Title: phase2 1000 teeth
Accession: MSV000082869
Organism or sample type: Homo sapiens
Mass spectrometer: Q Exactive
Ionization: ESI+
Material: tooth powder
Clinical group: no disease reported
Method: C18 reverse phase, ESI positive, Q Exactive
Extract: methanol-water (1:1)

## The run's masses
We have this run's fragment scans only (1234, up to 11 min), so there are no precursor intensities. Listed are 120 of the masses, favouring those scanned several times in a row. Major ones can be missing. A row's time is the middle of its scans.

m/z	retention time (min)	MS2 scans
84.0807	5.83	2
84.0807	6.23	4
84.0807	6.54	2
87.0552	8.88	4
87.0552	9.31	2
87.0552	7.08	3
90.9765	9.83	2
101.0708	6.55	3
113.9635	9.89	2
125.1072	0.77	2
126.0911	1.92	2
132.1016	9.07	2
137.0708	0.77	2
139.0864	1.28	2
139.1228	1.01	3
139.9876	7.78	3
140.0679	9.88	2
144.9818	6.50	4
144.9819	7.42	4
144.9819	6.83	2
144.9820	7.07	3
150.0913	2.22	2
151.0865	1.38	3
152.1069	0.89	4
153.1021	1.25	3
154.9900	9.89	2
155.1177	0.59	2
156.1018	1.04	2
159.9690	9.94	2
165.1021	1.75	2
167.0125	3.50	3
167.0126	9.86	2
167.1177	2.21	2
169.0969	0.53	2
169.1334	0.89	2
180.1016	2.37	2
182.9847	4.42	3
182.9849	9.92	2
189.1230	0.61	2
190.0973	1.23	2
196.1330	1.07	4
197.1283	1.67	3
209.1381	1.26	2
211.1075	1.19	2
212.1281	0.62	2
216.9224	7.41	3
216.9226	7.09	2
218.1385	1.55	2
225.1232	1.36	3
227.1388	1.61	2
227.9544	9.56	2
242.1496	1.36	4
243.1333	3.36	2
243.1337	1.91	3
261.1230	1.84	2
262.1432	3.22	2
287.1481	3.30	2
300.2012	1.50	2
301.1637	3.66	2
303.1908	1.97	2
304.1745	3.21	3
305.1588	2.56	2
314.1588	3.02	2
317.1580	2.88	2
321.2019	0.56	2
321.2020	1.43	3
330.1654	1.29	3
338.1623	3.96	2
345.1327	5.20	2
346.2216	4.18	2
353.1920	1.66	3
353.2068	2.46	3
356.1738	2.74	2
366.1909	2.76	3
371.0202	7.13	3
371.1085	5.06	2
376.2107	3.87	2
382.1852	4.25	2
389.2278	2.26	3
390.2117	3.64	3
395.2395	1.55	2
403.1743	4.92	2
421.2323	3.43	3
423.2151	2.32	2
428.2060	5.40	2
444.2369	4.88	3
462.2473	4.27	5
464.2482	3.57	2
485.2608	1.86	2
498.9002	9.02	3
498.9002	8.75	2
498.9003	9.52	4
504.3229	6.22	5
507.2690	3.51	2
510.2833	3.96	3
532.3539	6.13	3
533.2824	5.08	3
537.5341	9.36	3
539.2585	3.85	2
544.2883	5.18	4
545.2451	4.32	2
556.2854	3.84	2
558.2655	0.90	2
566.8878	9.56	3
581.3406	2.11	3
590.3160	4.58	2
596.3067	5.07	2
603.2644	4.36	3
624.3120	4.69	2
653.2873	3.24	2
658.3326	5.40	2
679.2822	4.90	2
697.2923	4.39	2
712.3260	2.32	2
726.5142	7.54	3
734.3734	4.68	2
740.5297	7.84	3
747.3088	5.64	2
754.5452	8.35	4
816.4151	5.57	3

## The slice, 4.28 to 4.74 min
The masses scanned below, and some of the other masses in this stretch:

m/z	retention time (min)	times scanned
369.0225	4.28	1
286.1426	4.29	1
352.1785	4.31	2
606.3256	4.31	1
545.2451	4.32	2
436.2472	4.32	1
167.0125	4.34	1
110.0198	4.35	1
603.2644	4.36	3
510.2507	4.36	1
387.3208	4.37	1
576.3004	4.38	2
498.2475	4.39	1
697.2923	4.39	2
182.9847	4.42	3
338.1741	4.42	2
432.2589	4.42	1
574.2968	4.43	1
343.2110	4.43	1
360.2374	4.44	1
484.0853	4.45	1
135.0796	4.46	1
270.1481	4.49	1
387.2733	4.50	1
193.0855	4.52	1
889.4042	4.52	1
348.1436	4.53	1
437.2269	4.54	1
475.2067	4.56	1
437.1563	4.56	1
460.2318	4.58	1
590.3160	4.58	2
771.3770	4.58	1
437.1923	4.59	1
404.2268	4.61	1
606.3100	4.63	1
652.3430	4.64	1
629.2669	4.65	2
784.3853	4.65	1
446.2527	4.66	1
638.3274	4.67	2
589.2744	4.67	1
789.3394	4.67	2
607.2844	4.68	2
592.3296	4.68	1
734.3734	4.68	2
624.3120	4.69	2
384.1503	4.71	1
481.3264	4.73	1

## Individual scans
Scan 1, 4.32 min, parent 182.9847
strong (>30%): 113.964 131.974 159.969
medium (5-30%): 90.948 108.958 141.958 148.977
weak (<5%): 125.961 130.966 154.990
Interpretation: Reads as iron adduct ion (FeC5H7N2O2+).

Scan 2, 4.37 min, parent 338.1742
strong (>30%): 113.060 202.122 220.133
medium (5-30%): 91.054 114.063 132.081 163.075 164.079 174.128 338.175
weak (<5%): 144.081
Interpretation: C21H24NO3+; most likely C21H23NO3 as [M+H]+. No structure assigned.
Peak formulas, by exact mass:
- m/z 338.175 precursor
- m/z 220.133 C13H18NO2+ (loss of C8H6O)
- m/z 202.122 C13H16NO+ (loss of C8H8O2)
- m/z 174.128 C12H16N+ (loss of C9H8O3)
- m/z 163.075 C10H11O2+ (loss of C11H13NO)
- m/z 144.081 C10H10N+ (loss of C11H14O3)
- m/z 132.081 C9H10N+
- m/z 113.060 C6H9O2+
- m/z 91.054 C7H7+

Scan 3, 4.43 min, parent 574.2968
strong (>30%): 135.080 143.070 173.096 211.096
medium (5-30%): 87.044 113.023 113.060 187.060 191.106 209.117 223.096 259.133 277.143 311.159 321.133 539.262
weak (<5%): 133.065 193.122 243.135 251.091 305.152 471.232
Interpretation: Formula C31H40O9 ([M+NH4]+), rings plus double bonds: 12. No structure assigned.
Peak formulas, by exact mass:
- m/z 539.262 C31H39O8+ (loss of H2O + NH3)
- m/z 321.133 C17H21O6+
- m/z 277.143 C16H21O4+
- m/z 259.133 C16H19O3+
- m/z 223.096 C12H15O4+
- m/z 211.096 C11H15O4+
- m/z 209.117 C12H17O3+
- m/z 191.106 C12H15O2+
- m/z 187.060 C8H11O5+
- m/z 173.096 C12H13O+
- m/z 143.070 C7H11O3+
- m/z 135.080 C9H11O+
- m/z 113.060 C6H9O2+
- m/z 113.023 C5H5O3+
- m/z 87.044 C4H7O2+

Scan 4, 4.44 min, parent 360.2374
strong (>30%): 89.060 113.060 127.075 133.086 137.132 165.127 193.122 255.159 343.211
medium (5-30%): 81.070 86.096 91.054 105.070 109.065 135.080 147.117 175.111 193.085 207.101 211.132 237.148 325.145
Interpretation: Ion formula probably C18H34NO6+.
Peak formulas, by exact mass:
- m/z 343.211 C18H31O6+ (loss of NH3)
- m/z 255.159 C14H23O4+ (loss of C4H11NO2)
- m/z 211.132 C12H19O3+ (loss of C6H15NO3)
- m/z 193.122 C12H17O2+
- m/z 193.085 C11H13O3+
- m/z 175.111 C12H15O+
- m/z 165.127 C11H17O+ (loss of C7H17NO5)
- m/z 147.117 C11H15+
- m/z 137.132 C10H17+
- m/z 135.080 C9H11O+
- m/z 133.086 C6H13O3+
- m/z 127.075 C7H11O2+
- m/z 113.060 C6H9O2+
- m/z 109.065 C7H9O+
- m/z 105.070 C8H9+
- m/z 91.054 C7H7+
- m/z 89.060 C4H9O2+
- m/z 81.070 C6H9+

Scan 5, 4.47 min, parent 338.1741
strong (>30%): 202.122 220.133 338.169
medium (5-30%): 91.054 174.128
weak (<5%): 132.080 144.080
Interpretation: Ranked ion formulas (unconfirmed): C21H24NO3+, score 0.90. If C21H24NO3+: assigned ions: 220.133 C13H18NO2+, 202.122 C13H16NO+, 174.128 C12H16N+, 132.080 C9H10N+, 91.054 C7H7+. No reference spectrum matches.

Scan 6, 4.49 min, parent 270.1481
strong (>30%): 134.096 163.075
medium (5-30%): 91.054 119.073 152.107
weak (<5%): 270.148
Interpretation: C17H20NO2+; most likely C17H19NO2 as [M+H]+. No structure assigned.
Ranked candidates for C17H19NO2 [M+H]+:
- 10% CCc1ccc(CCOC(=O)Cc2ccccc2)nc1 (in silico)
- 90% something else
Peak formulas, by exact mass:
- m/z 270.148 precursor
- m/z 163.075 C10H11O2+ (loss of C7H9N)
- m/z 152.107 C9H14NO+ (loss of C8H6O)
- m/z 134.096 C9H12N+ (loss of C8H8O2)
- m/z 119.073 C8H9N+•
- m/z 91.054 C7H7+ (loss of C10H13NO2)

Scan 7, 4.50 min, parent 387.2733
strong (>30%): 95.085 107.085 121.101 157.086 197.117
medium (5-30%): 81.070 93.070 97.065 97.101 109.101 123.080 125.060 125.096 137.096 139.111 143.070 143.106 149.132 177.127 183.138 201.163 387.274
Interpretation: C21H39O6+; most likely C21H38O6 as [M+H]+. No structure assigned.
Peak formulas, by exact mass:
- m/z 387.274 precursor
- m/z 201.163 C15H21+
- m/z 197.117 C11H17O3+ (loss of C10H22O3)
- m/z 183.138 C11H19O2+
- m/z 177.127 C12H17O+
- m/z 157.086 C8H13O3+
- m/z 149.132 C11H17+
- m/z 143.106 C8H15O2+
- m/z 143.070 C7H11O3+
- m/z 139.111 C9H15O+
- m/z 137.096 C9H13O+
- m/z 125.096 C8H13O+
- m/z 125.060 C7H9O2+
- m/z 123.080 C8H11O+
- m/z 121.101 C9H13+
- m/z 109.101 C8H13+
- m/z 107.085 C8H11+
- m/z 97.101 C7H13+
- m/z 97.065 C6H9O+
- m/z 95.085 C7H11+
- m/z 93.070 C7H9+
- m/z 81.070 C6H9+

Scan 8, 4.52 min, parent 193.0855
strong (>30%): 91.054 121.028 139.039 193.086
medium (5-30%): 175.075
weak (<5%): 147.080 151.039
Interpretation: Ion formula C11H13O3+; adduct and structure open.
Peak formulas, by exact mass:
- m/z 193.086 precursor
- m/z 175.075 C11H11O2+ (loss of H2O)
- m/z 151.039 C8H7O3+ (loss of C3H6)
- m/z 139.039 C7H7O3+ (loss of C4H6)
- m/z 121.028 C7H5O2+ (loss of C4H8O)
- m/z 91.054 C7H7+ (loss of C4H6O3)

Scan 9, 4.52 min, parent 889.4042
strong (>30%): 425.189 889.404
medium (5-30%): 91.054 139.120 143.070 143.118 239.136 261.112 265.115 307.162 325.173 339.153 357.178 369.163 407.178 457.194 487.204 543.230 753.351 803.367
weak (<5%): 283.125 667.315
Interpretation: Low-mass fragments fit 91.054 C7H7+. No formula scored well. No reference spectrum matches.

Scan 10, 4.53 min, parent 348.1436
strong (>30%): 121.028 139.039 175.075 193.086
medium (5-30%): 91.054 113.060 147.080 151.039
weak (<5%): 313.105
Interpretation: C18H22NO6+; most likely C18H18O6 as [M+NH4]+. No structure assigned.
Ranked candidates for C18H18O6 [M+NH4]+:
- 8% 2-[4-(2-carboxyphenoxy)butoxy]benzoic acid, O=C(O)c1ccccc1OCCCCOc1ccccc1C(=O)O
- 3% 4-[4-(4-carboxyphenoxy)butoxy]benzoic acid, O=C(O)c1ccc(OCCCCOc2ccc(C(=O)O)cc2)cc1
- 89% something else
Peak formulas, by exact mass:
- m/z 313.105 C18H17O5+ (loss of H2O + NH3)
- m/z 193.086 C11H13O3+ (loss of C7H9NO3)
- m/z 175.075 C11H11O2+ (loss of C7H11NO4)
- m/z 151.039 C8H7O3+ (loss of C10H15NO3)
- m/z 147.080 C10H11O+
- m/z 139.039 C7H7O3+
- m/z 121.028 C7H5O2+
- m/z 113.060 C6H9O2+
- m/z 91.054 C7H7+

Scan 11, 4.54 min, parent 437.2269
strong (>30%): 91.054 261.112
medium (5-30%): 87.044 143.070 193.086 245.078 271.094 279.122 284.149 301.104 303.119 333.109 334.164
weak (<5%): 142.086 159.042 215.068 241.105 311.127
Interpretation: Low-mass fragments fit 91.054 C7H7+, 87.044 C4H7O2+. No formula scored well. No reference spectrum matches.

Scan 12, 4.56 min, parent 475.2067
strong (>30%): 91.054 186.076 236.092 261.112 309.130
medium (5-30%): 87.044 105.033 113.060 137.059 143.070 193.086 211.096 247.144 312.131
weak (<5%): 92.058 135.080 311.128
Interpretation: Low-mass fragments fit 91.054 C7H7+, 87.044 C4H7O2+. Ranked ion formulas (unconfirmed): C24H31N2O8+, score 0.18. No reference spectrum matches.

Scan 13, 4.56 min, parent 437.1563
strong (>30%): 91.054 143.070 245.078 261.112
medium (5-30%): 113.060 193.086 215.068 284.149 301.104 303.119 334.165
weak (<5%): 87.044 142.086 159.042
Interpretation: Low-mass fragments fit 91.054 C7H7+. No formula scored well. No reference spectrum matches.

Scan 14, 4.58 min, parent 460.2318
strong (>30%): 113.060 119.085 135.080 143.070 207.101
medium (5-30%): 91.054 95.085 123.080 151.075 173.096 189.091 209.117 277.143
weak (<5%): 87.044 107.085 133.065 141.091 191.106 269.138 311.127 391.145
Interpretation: C25H34NO7+; most likely C25H30O7 as [M+NH4]+. No structure assigned. Likely class: Benzene and substituted derivatives.
Peak formulas, by exact mass:
- m/z 311.127 C19H19O4+ (loss of C6H15NO3)
- m/z 277.143 C16H21O4+ (loss of C9H13NO3)
- m/z 269.138 C14H21O5+ (loss of C11H13NO2)
- m/z 209.117 C12H17O3+
- m/z 207.101 C12H15O3+
- m/z 189.091 C12H13O2+
- m/z 173.096 C12H13O+
- m/z 151.075 C9H11O2+
- m/z 143.070 C7H11O3+
- m/z 141.091 C8H13O2+
- m/z 135.080 C9H11O+
- m/z 123.080 C8H11O+
- m/z 119.085 C9H11+
- m/z 113.060 C6H9O2+
- m/z 95.085 C7H11+
- m/z 91.054 C7H7+

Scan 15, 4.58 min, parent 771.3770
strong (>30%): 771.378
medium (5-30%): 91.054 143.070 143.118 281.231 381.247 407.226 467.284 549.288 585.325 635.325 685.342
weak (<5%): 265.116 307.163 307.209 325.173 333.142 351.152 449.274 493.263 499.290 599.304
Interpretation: Low-mass fragments fit 91.054 C7H7+. No formula scored well. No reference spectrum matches.

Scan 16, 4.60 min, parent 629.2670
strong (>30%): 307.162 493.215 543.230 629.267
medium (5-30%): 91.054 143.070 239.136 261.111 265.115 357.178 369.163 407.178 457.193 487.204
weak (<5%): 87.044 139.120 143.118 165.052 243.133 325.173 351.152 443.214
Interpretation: Low-mass fragments fit 91.054 C7H7+, 87.044 C4H7O2+. No formula scored well. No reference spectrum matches.

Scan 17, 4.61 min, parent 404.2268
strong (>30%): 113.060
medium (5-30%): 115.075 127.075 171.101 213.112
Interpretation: C19H34NO8+; most likely C19H30O8 as [M+NH4]+. No structure assigned. Likely class: Carboxylic acids and derivatives.
Peak formulas, by exact mass:
- m/z 213.112 C11H17O4+ (loss of C8H17NO4)
- m/z 171.101 C9H15O3+
- m/z 127.075 C7H11O2+
- m/z 115.075 C6H11O2+
- m/z 113.060 C6H9O2+

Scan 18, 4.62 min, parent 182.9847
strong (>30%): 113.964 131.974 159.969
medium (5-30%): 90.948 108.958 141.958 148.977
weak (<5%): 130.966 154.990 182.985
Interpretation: Reads as iron adduct ion (FeC5H7N2O2+).

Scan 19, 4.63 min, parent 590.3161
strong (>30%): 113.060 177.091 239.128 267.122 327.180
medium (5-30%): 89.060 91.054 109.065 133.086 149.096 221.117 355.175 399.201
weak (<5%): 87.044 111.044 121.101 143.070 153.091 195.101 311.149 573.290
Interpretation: C28H48NO12+; most likely C28H44O12 as [M+NH4]+. No structure assigned.
Peak formulas, by exact mass:
- m/z 573.290 C28H45O12+ (loss of NH3)
- m/z 399.201 C20H31O8+ (loss of C8H17NO4)
- m/z 355.175 C18H27O7+
- m/z 327.180 C17H27O6+
- m/z 311.149 C16H23O6+
- m/z 267.122 C14H19O5+
- m/z 239.128 C13H19O4+
- m/z 221.117 C13H17O3+
- m/z 195.101 C11H15O3+
- m/z 177.091 C11H13O2+
- m/z 149.096 C10H13O+
- m/z 133.086 C6H13O3+
- m/z 113.060 C6H9O2+
- m/z 109.065 C7H9O+
- m/z 91.054 C7H7+
- m/z 89.060 C4H9O2+

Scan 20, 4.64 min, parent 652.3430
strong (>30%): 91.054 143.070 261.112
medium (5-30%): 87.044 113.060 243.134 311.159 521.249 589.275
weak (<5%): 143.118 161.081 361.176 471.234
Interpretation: Low-mass fragments fit 91.054 C7H7+, 87.044 C4H7O2+. No formula scored well. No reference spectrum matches.

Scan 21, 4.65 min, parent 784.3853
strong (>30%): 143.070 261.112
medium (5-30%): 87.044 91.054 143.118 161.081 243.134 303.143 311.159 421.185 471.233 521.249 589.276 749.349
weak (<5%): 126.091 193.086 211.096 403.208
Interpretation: Neutral losses: H2O + NH3 to 749.349. Low-mass fragments fit 91.054 C7H7+, 87.044 C4H7O2+. No formula scored well. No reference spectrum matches.

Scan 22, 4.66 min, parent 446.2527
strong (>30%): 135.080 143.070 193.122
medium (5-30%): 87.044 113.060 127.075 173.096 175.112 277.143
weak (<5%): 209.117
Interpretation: C25H36NO6+; most likely C25H32O6 as [M+NH4]+. No structure assigned. Likely class: Benzene and substituted derivatives.
Ranked candidates for C25H32O6 [M+NH4]+:
- 15% C=C(C)C(=O)OCC(O)COc1ccc(C(C)(C)c2ccc(OCC(C)O)cc2)cc1 (in silico)
- 5% C=C(C)C(=O)OCC(O)COc1ccc(C(C)(C)c2ccc(OCOCC)cc2)cc1
- 3% CC=CC(=O)OCC(O)COc1ccc(C(C)(C)c2ccc(OCC(C)O)cc2)cc1 (in silico)
- 77% something else
Peak formulas, by exact mass:
- m/z 277.143 C16H21O4+ (loss of C9H15NO2)
- m/z 193.122 C12H17O2+
- m/z 175.112 C12H15O+
- m/z 173.096 C12H13O+
- m/z 143.070 C7H11O3+
- m/z 135.080 C9H11O+
- m/z 127.075 C7H11O2+
- m/z 113.060 C6H9O2+
- m/z 87.044 C4H7O2+

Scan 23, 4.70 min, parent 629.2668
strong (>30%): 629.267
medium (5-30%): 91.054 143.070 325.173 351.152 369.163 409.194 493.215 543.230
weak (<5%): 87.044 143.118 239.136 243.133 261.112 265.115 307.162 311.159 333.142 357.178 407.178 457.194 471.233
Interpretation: Low-mass fragments fit 91.054 C7H7+, 87.044 C4H7O2+. No formula scored well. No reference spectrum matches.

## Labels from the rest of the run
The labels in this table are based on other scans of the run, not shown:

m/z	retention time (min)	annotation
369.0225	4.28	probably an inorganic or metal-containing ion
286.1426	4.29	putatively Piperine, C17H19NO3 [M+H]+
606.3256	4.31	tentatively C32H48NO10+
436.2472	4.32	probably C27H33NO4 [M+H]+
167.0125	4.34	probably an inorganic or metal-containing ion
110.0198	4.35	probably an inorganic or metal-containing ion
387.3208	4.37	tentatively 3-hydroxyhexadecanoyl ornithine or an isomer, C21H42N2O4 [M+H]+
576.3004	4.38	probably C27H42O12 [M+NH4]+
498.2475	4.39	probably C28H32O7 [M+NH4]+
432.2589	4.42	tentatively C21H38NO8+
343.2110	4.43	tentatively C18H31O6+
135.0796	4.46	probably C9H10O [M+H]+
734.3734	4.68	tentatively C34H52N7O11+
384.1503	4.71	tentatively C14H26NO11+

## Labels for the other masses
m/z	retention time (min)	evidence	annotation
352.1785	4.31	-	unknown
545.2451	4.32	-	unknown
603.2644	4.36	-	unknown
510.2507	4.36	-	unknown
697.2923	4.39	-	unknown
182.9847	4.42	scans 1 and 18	probably an iron adduct ion
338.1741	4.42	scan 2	probably C21H23NO3 [M+H]+
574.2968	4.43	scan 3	probably C31H40O9 [M+NH4]+
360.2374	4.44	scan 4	tentatively C18H34NO6+
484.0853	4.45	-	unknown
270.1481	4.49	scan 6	probably C17H19NO2 [M+H]+
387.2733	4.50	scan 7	probably C21H38O6 [M+H]+
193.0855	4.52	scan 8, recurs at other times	C11H13O3+ (perhaps background, or a peak's tail)
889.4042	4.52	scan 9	unknown
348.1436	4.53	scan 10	probably C18H18O6 [M+NH4]+
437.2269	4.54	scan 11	unknown
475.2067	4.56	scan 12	unknown
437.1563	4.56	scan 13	unknown
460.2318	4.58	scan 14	probably C25H30O7 [M+NH4]+
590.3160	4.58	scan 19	probably C28H44O12 [M+NH4]+
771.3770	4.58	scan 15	unknown
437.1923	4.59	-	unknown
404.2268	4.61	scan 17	probably C19H30O8 [M+NH4]+
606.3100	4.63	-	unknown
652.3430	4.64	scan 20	unknown
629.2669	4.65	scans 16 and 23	unknown
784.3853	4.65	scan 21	unknown
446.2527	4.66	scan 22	probably C25H32O6 [M+NH4]+
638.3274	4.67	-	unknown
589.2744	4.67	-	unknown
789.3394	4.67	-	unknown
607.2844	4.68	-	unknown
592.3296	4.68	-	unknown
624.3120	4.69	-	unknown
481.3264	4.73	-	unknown